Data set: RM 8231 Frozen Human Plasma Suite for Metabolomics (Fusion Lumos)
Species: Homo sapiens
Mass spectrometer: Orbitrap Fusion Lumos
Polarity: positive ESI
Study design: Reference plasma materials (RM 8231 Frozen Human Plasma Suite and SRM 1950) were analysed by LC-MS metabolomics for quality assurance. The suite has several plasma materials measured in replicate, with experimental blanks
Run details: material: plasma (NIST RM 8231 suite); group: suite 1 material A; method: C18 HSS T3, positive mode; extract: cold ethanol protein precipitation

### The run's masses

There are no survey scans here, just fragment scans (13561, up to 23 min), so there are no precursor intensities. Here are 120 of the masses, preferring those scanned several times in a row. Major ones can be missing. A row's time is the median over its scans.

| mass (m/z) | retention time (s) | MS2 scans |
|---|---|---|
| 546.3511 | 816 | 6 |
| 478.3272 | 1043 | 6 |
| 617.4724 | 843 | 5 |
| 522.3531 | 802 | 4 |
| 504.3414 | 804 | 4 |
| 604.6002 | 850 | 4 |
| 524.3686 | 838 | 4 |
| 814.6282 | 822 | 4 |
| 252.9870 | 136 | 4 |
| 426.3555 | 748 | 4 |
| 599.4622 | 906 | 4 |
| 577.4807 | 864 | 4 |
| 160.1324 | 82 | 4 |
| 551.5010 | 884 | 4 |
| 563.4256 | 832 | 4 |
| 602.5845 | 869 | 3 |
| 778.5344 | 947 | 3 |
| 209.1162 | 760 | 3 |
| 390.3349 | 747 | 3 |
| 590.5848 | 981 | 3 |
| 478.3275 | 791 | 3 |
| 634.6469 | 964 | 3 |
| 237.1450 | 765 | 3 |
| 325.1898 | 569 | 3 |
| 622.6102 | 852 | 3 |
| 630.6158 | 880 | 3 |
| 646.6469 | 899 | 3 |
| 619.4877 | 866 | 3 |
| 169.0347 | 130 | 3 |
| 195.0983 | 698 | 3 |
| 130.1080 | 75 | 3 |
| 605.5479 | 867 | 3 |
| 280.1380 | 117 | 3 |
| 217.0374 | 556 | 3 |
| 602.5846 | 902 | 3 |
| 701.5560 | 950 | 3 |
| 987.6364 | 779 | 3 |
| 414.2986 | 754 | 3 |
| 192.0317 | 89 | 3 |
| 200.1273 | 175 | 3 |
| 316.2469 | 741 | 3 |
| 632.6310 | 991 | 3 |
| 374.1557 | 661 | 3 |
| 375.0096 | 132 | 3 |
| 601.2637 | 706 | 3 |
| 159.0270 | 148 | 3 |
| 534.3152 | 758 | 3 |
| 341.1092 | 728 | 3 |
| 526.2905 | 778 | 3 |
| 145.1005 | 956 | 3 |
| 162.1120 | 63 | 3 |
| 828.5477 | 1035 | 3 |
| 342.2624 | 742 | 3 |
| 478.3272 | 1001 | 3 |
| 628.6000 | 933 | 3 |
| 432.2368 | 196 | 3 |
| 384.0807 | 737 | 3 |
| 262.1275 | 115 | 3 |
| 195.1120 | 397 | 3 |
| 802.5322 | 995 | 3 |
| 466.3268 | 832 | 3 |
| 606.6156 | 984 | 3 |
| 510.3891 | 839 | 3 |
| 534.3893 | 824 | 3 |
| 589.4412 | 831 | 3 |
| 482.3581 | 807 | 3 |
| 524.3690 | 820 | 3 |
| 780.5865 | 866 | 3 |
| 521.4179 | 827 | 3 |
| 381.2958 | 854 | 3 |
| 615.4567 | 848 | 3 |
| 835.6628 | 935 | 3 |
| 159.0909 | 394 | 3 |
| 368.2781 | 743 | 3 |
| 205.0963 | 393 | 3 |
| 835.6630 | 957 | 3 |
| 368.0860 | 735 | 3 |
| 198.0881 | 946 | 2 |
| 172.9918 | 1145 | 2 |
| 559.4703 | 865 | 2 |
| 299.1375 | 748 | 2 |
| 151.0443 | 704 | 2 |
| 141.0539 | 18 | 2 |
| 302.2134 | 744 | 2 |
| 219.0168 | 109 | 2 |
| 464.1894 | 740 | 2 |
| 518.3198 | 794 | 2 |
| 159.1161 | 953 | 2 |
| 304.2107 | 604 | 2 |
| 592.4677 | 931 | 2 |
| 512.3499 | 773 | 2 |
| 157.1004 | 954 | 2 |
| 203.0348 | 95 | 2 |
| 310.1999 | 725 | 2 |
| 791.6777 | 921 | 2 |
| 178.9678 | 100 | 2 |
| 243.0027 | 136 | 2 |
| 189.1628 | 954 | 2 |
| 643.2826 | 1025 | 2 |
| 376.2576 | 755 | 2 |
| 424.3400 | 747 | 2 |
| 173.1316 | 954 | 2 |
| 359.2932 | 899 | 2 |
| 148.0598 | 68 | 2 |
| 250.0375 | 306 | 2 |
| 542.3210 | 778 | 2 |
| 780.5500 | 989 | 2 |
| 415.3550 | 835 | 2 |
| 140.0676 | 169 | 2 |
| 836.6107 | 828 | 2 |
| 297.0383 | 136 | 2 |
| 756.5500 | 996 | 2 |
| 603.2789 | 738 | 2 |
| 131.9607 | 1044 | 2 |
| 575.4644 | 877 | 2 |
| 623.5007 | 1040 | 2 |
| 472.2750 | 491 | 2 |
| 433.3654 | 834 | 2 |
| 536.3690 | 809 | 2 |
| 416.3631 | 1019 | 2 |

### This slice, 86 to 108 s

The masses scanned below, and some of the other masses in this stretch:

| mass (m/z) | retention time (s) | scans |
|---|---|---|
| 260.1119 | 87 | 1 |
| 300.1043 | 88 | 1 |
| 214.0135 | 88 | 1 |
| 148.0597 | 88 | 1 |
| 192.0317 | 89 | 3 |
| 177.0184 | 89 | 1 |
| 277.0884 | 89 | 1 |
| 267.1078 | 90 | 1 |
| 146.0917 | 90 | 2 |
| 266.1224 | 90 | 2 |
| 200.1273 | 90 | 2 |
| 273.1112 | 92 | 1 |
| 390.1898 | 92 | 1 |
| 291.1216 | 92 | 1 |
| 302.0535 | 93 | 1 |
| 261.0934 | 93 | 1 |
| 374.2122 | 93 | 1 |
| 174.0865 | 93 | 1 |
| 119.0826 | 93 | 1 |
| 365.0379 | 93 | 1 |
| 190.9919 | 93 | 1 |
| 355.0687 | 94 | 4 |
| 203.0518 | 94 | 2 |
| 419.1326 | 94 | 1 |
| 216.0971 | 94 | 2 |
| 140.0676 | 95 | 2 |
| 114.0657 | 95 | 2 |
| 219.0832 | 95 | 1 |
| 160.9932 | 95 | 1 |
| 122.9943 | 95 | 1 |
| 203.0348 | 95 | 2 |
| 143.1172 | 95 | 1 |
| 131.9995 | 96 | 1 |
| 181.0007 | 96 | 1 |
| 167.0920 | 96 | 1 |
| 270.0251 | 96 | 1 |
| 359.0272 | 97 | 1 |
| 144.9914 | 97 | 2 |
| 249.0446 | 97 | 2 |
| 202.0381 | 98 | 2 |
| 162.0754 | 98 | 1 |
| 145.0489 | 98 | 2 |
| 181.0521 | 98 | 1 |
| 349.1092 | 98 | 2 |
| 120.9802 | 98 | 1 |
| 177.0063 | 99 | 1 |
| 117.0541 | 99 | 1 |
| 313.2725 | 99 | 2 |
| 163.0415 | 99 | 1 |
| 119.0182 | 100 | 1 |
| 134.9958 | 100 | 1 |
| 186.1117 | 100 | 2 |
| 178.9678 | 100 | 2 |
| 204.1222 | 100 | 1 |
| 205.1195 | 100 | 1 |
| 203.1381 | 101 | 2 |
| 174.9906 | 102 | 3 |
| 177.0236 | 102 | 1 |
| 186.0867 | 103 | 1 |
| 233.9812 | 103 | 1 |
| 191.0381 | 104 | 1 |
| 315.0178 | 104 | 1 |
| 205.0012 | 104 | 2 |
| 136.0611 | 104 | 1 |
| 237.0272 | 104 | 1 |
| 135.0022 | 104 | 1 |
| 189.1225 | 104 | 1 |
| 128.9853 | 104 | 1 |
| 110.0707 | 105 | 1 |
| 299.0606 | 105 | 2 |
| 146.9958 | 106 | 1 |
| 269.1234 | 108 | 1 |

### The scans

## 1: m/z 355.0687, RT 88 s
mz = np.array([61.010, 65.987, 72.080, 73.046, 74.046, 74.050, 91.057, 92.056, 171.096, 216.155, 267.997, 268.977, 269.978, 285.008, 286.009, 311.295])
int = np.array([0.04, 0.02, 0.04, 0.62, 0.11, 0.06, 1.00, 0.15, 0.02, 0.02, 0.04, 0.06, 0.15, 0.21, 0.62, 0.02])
Reads as siloxane background ion. This scan alone may not settle the call.

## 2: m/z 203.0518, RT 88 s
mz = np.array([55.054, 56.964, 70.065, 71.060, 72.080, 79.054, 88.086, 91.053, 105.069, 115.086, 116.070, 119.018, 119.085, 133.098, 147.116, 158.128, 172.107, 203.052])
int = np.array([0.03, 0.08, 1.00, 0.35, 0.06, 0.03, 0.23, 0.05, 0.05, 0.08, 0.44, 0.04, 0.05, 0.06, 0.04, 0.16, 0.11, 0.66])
Low-mass fragments fit 105.069 C8H9+, 91.053 C7H7+, 71.060 C3H7N2+.

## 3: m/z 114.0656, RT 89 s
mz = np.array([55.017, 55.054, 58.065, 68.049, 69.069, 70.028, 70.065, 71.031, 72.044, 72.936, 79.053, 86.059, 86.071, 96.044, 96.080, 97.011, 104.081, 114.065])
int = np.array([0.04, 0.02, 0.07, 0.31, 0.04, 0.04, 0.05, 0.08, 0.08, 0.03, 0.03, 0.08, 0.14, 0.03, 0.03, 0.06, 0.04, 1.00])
C4H8N3O+; most likely C4H7N3O as [M+H]+. No structure assigned.

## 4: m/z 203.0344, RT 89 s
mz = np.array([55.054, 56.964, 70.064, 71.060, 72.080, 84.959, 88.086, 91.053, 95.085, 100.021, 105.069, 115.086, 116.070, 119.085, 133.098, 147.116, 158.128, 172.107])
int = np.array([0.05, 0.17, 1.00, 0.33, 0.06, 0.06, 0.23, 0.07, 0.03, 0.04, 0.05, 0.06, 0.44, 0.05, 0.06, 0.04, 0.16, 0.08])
Not annotated.

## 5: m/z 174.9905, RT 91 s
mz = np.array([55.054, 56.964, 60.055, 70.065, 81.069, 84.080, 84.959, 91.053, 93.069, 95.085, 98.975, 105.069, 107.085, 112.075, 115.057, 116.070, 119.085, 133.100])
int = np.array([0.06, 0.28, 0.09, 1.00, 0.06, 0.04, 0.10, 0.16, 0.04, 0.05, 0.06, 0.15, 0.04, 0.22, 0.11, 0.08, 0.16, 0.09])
Unknown.

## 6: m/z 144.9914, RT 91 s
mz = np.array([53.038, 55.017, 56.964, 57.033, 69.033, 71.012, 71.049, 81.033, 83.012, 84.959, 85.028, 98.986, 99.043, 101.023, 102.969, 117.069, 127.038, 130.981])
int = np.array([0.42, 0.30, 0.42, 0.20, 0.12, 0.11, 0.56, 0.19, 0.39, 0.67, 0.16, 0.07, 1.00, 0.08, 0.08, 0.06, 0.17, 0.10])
Low-mass fragments fit 83.012 C4H3O2+, 71.012 C3H3O2+.

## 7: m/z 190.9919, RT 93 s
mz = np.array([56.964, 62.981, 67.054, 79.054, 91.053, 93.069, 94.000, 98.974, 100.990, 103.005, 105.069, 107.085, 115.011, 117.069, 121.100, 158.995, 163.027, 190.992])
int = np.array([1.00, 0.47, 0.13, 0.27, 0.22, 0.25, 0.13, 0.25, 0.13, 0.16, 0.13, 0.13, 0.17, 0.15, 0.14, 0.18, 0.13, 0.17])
No confident match or formula.

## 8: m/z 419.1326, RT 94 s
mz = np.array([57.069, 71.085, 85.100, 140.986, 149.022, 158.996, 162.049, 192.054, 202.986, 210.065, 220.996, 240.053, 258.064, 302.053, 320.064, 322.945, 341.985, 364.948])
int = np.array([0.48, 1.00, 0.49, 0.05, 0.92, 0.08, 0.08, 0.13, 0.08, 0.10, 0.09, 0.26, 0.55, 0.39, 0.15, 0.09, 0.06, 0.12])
Low-mass fragments fit 85.100 C6H13+, 71.085 C5H11+, 57.069 C4H9+.

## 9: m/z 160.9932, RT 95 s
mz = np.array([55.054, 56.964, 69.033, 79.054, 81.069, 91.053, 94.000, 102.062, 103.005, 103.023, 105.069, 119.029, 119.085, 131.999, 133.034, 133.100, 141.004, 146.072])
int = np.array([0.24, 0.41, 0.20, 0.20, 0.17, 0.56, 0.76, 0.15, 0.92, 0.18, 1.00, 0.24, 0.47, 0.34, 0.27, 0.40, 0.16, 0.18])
Unassigned.

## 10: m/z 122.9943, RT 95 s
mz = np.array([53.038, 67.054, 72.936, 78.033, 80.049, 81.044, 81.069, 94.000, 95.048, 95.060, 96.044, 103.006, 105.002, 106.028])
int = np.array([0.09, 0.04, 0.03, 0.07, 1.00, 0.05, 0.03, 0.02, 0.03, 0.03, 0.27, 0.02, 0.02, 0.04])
No confident match or formula.

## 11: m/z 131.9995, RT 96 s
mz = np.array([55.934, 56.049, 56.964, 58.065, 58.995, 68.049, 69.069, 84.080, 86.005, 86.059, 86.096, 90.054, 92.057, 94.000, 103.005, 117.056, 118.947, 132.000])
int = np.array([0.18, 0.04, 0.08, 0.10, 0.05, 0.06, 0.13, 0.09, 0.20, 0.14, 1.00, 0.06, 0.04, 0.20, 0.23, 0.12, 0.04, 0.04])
Not annotated.

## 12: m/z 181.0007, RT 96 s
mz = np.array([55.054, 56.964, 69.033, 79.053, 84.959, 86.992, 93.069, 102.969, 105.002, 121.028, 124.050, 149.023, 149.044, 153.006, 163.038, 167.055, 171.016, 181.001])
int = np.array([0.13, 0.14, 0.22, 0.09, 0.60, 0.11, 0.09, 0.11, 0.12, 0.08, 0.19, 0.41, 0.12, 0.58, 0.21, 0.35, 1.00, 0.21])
Mass differences fit CO to 153.006.

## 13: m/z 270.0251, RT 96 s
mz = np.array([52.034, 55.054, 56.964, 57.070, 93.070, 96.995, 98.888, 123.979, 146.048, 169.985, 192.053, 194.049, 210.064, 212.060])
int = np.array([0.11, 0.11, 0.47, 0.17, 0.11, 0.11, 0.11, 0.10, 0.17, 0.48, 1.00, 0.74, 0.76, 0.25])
Low-mass fragments fit 57.070 C4H9+, 55.054 C4H7+.

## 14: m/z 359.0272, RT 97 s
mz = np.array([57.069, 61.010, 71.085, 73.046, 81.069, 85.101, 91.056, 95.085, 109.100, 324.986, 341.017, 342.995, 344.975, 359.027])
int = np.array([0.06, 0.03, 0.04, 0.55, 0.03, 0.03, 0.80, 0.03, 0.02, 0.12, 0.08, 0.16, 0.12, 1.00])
Low-mass fragments fit 71.085 C5H11+, 57.069 C4H9+.

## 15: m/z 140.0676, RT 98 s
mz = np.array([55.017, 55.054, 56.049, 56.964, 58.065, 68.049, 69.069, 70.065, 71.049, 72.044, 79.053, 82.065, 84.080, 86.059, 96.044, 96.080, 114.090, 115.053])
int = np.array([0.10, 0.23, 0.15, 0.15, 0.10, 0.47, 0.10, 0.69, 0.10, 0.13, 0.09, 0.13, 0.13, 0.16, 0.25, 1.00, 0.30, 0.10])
Tentative composition C5H11NNaO2+.
Candidates for C5H11NO2 [M+Na]+, with the chance of each: 17% VALINE, CC(C)C(N)C(=O)O | 4% Norvaline, CCCC(N)C(=O)O | 79% not listed
Assigned peaks: 86.059 C4H8NO+ (loss of CH3NaO) | 82.065 C5H8N+ | 72.044 C3H6NO+ (loss of C2H5NaO) | 71.049 C4H7O+ (loss of CH4NNaO) | 70.065 C4H8N+ (loss of CH3NaO2) | 69.069 C5H9+ (loss of H2NNaO2) | 68.049 C4H6N+ | 58.065 C3H8N+ (loss of C2H3NaO2) | 56.049 C3H6N+ (loss of C2H5NaO2) | 55.054 C4H7+ (loss of CH4NNaO2) | 55.017 C3H3O+

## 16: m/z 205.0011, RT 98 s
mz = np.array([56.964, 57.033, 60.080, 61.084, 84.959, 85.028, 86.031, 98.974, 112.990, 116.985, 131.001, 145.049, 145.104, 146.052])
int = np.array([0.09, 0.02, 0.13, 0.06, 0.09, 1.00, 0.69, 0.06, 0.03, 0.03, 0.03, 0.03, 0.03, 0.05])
Probably not a sample metabolite as such: calcium adduct ion, CaC5H9O6+. This scan alone may not settle the call.

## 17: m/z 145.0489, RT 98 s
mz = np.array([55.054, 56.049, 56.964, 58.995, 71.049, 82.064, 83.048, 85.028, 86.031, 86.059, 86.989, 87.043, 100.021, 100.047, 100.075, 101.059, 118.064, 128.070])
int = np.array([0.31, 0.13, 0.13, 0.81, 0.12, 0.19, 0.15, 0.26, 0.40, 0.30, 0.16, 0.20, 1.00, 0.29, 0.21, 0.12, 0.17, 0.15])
Mass differences fit CO2 to 101.059, C2H4O2 to 85.028, C2H2O3 to 71.049. Low-mass fragments fit 101.059 C5H9O2+, 87.043 C4H7O2+, 85.028 C4H5O2+, 83.048 C5H7O+, 82.064 C5H8N+, 71.049 C4H7O+, 55.054 C4H7+.

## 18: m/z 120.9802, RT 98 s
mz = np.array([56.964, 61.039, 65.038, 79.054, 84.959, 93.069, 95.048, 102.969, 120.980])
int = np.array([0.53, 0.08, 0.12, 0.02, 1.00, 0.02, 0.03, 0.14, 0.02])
Probably not a sample metabolite as such: calcium adduct ion, CaCH5O4+.

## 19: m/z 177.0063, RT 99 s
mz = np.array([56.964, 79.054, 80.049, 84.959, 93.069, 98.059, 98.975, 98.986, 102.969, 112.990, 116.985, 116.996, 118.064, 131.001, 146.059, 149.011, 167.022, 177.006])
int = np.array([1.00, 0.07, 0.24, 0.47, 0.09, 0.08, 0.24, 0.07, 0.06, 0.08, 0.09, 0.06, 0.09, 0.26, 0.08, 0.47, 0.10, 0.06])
Probably not a sample metabolite as such: calcium adduct ion, CaC4H9O5+.

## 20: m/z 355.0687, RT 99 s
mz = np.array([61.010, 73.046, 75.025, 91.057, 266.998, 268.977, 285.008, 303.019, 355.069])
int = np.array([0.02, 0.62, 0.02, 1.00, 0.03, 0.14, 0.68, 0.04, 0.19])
Reads as siloxane background ion.

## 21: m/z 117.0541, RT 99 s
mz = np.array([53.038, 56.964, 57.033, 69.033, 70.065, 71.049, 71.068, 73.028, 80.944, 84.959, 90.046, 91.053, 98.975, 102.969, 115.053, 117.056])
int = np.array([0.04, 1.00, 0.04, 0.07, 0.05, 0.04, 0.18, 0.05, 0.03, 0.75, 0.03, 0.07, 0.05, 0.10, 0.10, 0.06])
Tentative composition C5H9O3+. This spectrum alone may not be enough to confirm it. Some main peaks are unassigned, so the spectrum may be mixed.

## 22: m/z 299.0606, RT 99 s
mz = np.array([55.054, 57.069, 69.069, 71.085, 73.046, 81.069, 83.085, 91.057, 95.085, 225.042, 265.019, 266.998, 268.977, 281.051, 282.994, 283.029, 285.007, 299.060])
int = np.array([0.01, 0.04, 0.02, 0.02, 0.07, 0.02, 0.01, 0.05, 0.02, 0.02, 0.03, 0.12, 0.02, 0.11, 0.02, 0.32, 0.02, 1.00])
Low-mass fragments fit 95.085 C7H11+, 71.085 C5H11+, 69.069 C5H9+, 57.069 C4H9+.

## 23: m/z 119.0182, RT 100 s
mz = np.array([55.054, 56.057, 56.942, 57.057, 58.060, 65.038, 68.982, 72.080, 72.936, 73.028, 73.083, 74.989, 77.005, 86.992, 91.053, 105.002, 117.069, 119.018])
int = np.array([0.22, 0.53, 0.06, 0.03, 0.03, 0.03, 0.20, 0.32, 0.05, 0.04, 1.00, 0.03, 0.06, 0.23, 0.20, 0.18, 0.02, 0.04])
Probably not a sample metabolite as such: magnesium adduct ion, MgC2H7O4+.

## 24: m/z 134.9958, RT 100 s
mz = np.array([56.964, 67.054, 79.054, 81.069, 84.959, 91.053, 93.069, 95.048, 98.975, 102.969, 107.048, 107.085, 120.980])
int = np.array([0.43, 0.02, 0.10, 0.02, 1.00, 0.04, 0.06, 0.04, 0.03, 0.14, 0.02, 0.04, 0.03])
Probably not a sample metabolite as such: calcium adduct ion, CaC2H7O4+.

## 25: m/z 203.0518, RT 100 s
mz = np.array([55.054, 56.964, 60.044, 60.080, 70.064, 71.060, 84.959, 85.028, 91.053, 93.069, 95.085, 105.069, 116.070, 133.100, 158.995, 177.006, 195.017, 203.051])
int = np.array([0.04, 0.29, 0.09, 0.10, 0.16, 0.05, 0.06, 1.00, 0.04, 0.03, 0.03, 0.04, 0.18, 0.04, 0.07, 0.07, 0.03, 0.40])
Low-mass fragments fit 60.044 C2H6NO+.

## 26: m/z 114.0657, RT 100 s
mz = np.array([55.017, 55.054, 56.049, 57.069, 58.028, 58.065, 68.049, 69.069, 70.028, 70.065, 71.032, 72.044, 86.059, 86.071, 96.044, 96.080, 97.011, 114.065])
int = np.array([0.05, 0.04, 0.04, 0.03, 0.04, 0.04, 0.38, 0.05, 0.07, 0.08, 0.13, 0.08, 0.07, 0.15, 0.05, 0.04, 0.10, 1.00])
C4H8N3O+; most likely C4H7N3O as [M+H]+. No structure assigned.

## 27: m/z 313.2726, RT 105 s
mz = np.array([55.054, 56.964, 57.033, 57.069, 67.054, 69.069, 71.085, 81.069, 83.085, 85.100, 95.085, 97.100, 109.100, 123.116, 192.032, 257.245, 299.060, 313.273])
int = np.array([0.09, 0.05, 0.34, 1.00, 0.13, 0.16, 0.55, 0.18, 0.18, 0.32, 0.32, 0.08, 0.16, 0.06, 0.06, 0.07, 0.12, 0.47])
Probably MG 16:0, C19H38O4, as [M+H-H2O]+.
Assigned peaks: 313.273 C19H37O3+ precursor | 257.245 C16H33O2+ (loss of C3H4O) | 123.116 C9H15+ | 109.100 C8H13+ | 97.100 C7H13+ | 95.085 C7H11+ | 85.100 C6H13+ | 83.085 C6H11+ | 81.069 C6H9+ | 71.085 C5H11+ | 69.069 C5H9+ | 67.054 C5H7+ | 57.069 C4H9+ | 57.033 C3H5O+ | 55.054 C4H7+

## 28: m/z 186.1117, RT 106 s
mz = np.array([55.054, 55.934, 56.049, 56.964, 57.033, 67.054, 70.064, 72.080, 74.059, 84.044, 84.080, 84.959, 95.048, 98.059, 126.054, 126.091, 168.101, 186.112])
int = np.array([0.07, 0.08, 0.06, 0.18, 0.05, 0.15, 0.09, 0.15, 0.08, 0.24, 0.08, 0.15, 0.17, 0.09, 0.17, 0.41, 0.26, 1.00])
Ion formula C9H16NO3+; adduct and structure open.
Assigned peaks: 186.112 C9H16NO3+ precursor | 168.101 C9H14NO2+ (loss of H2O) | 126.091 C7H12NO+ (loss of C2H4O2) | 126.054 C6H8NO2+ (loss of C3H8O) | 98.059 C5H8NO+ (loss of C4H8O2) | 95.048 C6H7O+ (loss of C3H9NO2) | 84.080 C5H10N+ | 84.044 C4H6NO+ | 74.059 C3H8NO+ | 72.080 C4H10N+ | 70.064 C4H8N+ | 67.054 C5H7+ | 57.033 C3H5O+ | 56.049 C3H6N+ | 55.054 C4H7+

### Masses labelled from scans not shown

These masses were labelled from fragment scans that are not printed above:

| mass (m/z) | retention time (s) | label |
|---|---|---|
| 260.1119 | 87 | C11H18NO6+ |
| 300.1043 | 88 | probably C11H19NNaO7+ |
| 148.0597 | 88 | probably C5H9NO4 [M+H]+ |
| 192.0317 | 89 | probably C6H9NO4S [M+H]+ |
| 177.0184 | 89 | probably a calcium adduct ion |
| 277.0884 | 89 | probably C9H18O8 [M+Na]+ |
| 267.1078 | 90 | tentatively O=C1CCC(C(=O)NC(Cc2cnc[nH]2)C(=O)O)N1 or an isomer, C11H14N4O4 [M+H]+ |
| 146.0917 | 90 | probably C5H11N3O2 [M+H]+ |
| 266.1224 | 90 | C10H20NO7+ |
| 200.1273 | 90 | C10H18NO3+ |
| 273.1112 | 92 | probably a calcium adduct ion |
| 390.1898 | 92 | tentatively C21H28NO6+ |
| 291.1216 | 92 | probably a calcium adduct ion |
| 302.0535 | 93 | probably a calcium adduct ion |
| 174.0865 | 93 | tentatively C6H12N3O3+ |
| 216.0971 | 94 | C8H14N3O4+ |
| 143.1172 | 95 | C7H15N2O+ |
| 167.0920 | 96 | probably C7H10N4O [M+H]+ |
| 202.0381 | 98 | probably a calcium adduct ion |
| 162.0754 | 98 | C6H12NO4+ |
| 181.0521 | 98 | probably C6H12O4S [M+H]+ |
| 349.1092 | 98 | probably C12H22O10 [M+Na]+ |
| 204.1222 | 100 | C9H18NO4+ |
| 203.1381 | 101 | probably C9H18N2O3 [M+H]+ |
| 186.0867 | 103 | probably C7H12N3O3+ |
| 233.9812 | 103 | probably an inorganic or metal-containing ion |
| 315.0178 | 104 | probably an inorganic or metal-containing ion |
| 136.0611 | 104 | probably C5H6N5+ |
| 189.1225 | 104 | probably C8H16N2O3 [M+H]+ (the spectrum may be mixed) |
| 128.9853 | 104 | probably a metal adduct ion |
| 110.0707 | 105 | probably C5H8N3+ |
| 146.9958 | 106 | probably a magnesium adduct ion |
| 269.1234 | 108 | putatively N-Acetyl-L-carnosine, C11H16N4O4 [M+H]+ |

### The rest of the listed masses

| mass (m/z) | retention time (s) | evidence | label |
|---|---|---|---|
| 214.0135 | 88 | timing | probably [M+Na]+ of the molecule that gives 192.0317 (C6H9NO4S) |
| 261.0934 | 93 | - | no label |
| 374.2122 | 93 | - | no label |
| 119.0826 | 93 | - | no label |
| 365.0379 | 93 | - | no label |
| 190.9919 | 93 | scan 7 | no label |
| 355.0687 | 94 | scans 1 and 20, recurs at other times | probably a siloxane background ion (perhaps background, or a peak's tail) |
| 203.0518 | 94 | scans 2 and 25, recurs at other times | no label (perhaps background, or a peak's tail) |
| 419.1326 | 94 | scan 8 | no label |
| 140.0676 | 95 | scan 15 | tentatively C5H11NNaO2+ |
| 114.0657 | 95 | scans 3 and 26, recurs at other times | probably C4H7N3O [M+H]+ (perhaps background, or a peak's tail) |
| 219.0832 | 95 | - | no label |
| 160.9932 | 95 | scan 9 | no label |
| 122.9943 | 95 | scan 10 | no label |
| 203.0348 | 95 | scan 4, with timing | probably [M+Na]+ of the molecule that gives 181.0521 (C6H12O4S) |
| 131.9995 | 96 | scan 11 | no label |
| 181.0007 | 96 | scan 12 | no label |
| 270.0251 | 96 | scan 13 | no label |
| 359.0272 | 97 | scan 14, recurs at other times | no label (perhaps background, or a peak's tail) |
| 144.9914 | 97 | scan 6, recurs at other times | no label (perhaps background, or a peak's tail) |
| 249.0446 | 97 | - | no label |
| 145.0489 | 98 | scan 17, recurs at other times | no label (perhaps background, or a peak's tail) |
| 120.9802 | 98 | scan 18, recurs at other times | probably a calcium adduct ion (perhaps background, or a peak's tail) |
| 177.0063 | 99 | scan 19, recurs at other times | probably a calcium adduct ion (perhaps background, or a peak's tail) |
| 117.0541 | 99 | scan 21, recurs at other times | tentatively C5H9O3+ (the spectrum may be mixed) (perhaps background, or a peak's tail) |
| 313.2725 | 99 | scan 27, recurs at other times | likely MG 16:0, C19H38O4 [M+H-H2O]+ (perhaps background, or a peak's tail) |
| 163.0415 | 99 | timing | probably [M+H-H2O]+ of the molecule that gives 181.0521 (C6H12O4S) |
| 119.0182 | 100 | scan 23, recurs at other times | probably a magnesium adduct ion (perhaps background, or a peak's tail) |
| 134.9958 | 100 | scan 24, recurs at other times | probably a calcium adduct ion (perhaps background, or a peak's tail) |
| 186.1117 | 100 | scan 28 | C9H16NO3+ |
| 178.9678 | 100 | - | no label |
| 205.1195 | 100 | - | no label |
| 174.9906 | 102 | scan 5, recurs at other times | no label (perhaps background, or a peak's tail) |
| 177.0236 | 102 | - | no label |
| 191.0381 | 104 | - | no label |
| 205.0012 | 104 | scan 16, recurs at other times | probably a calcium adduct ion (perhaps background, or a peak's tail) |
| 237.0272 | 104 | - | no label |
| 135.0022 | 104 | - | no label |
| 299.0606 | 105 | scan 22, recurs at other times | no label (perhaps background, or a peak's tail) |

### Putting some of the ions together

- At 89 s, 2 masses probably come from one molecule, C6H9NO4S: 192.0317 [M+H]+ and 214.0135 [M+Na]+.
- At 98 s, 3 masses probably come from one molecule, C6H12O4S: 181.0521 [M+H]+, 203.0348 [M+Na]+ and 163.0415 [M+H-H2O]+.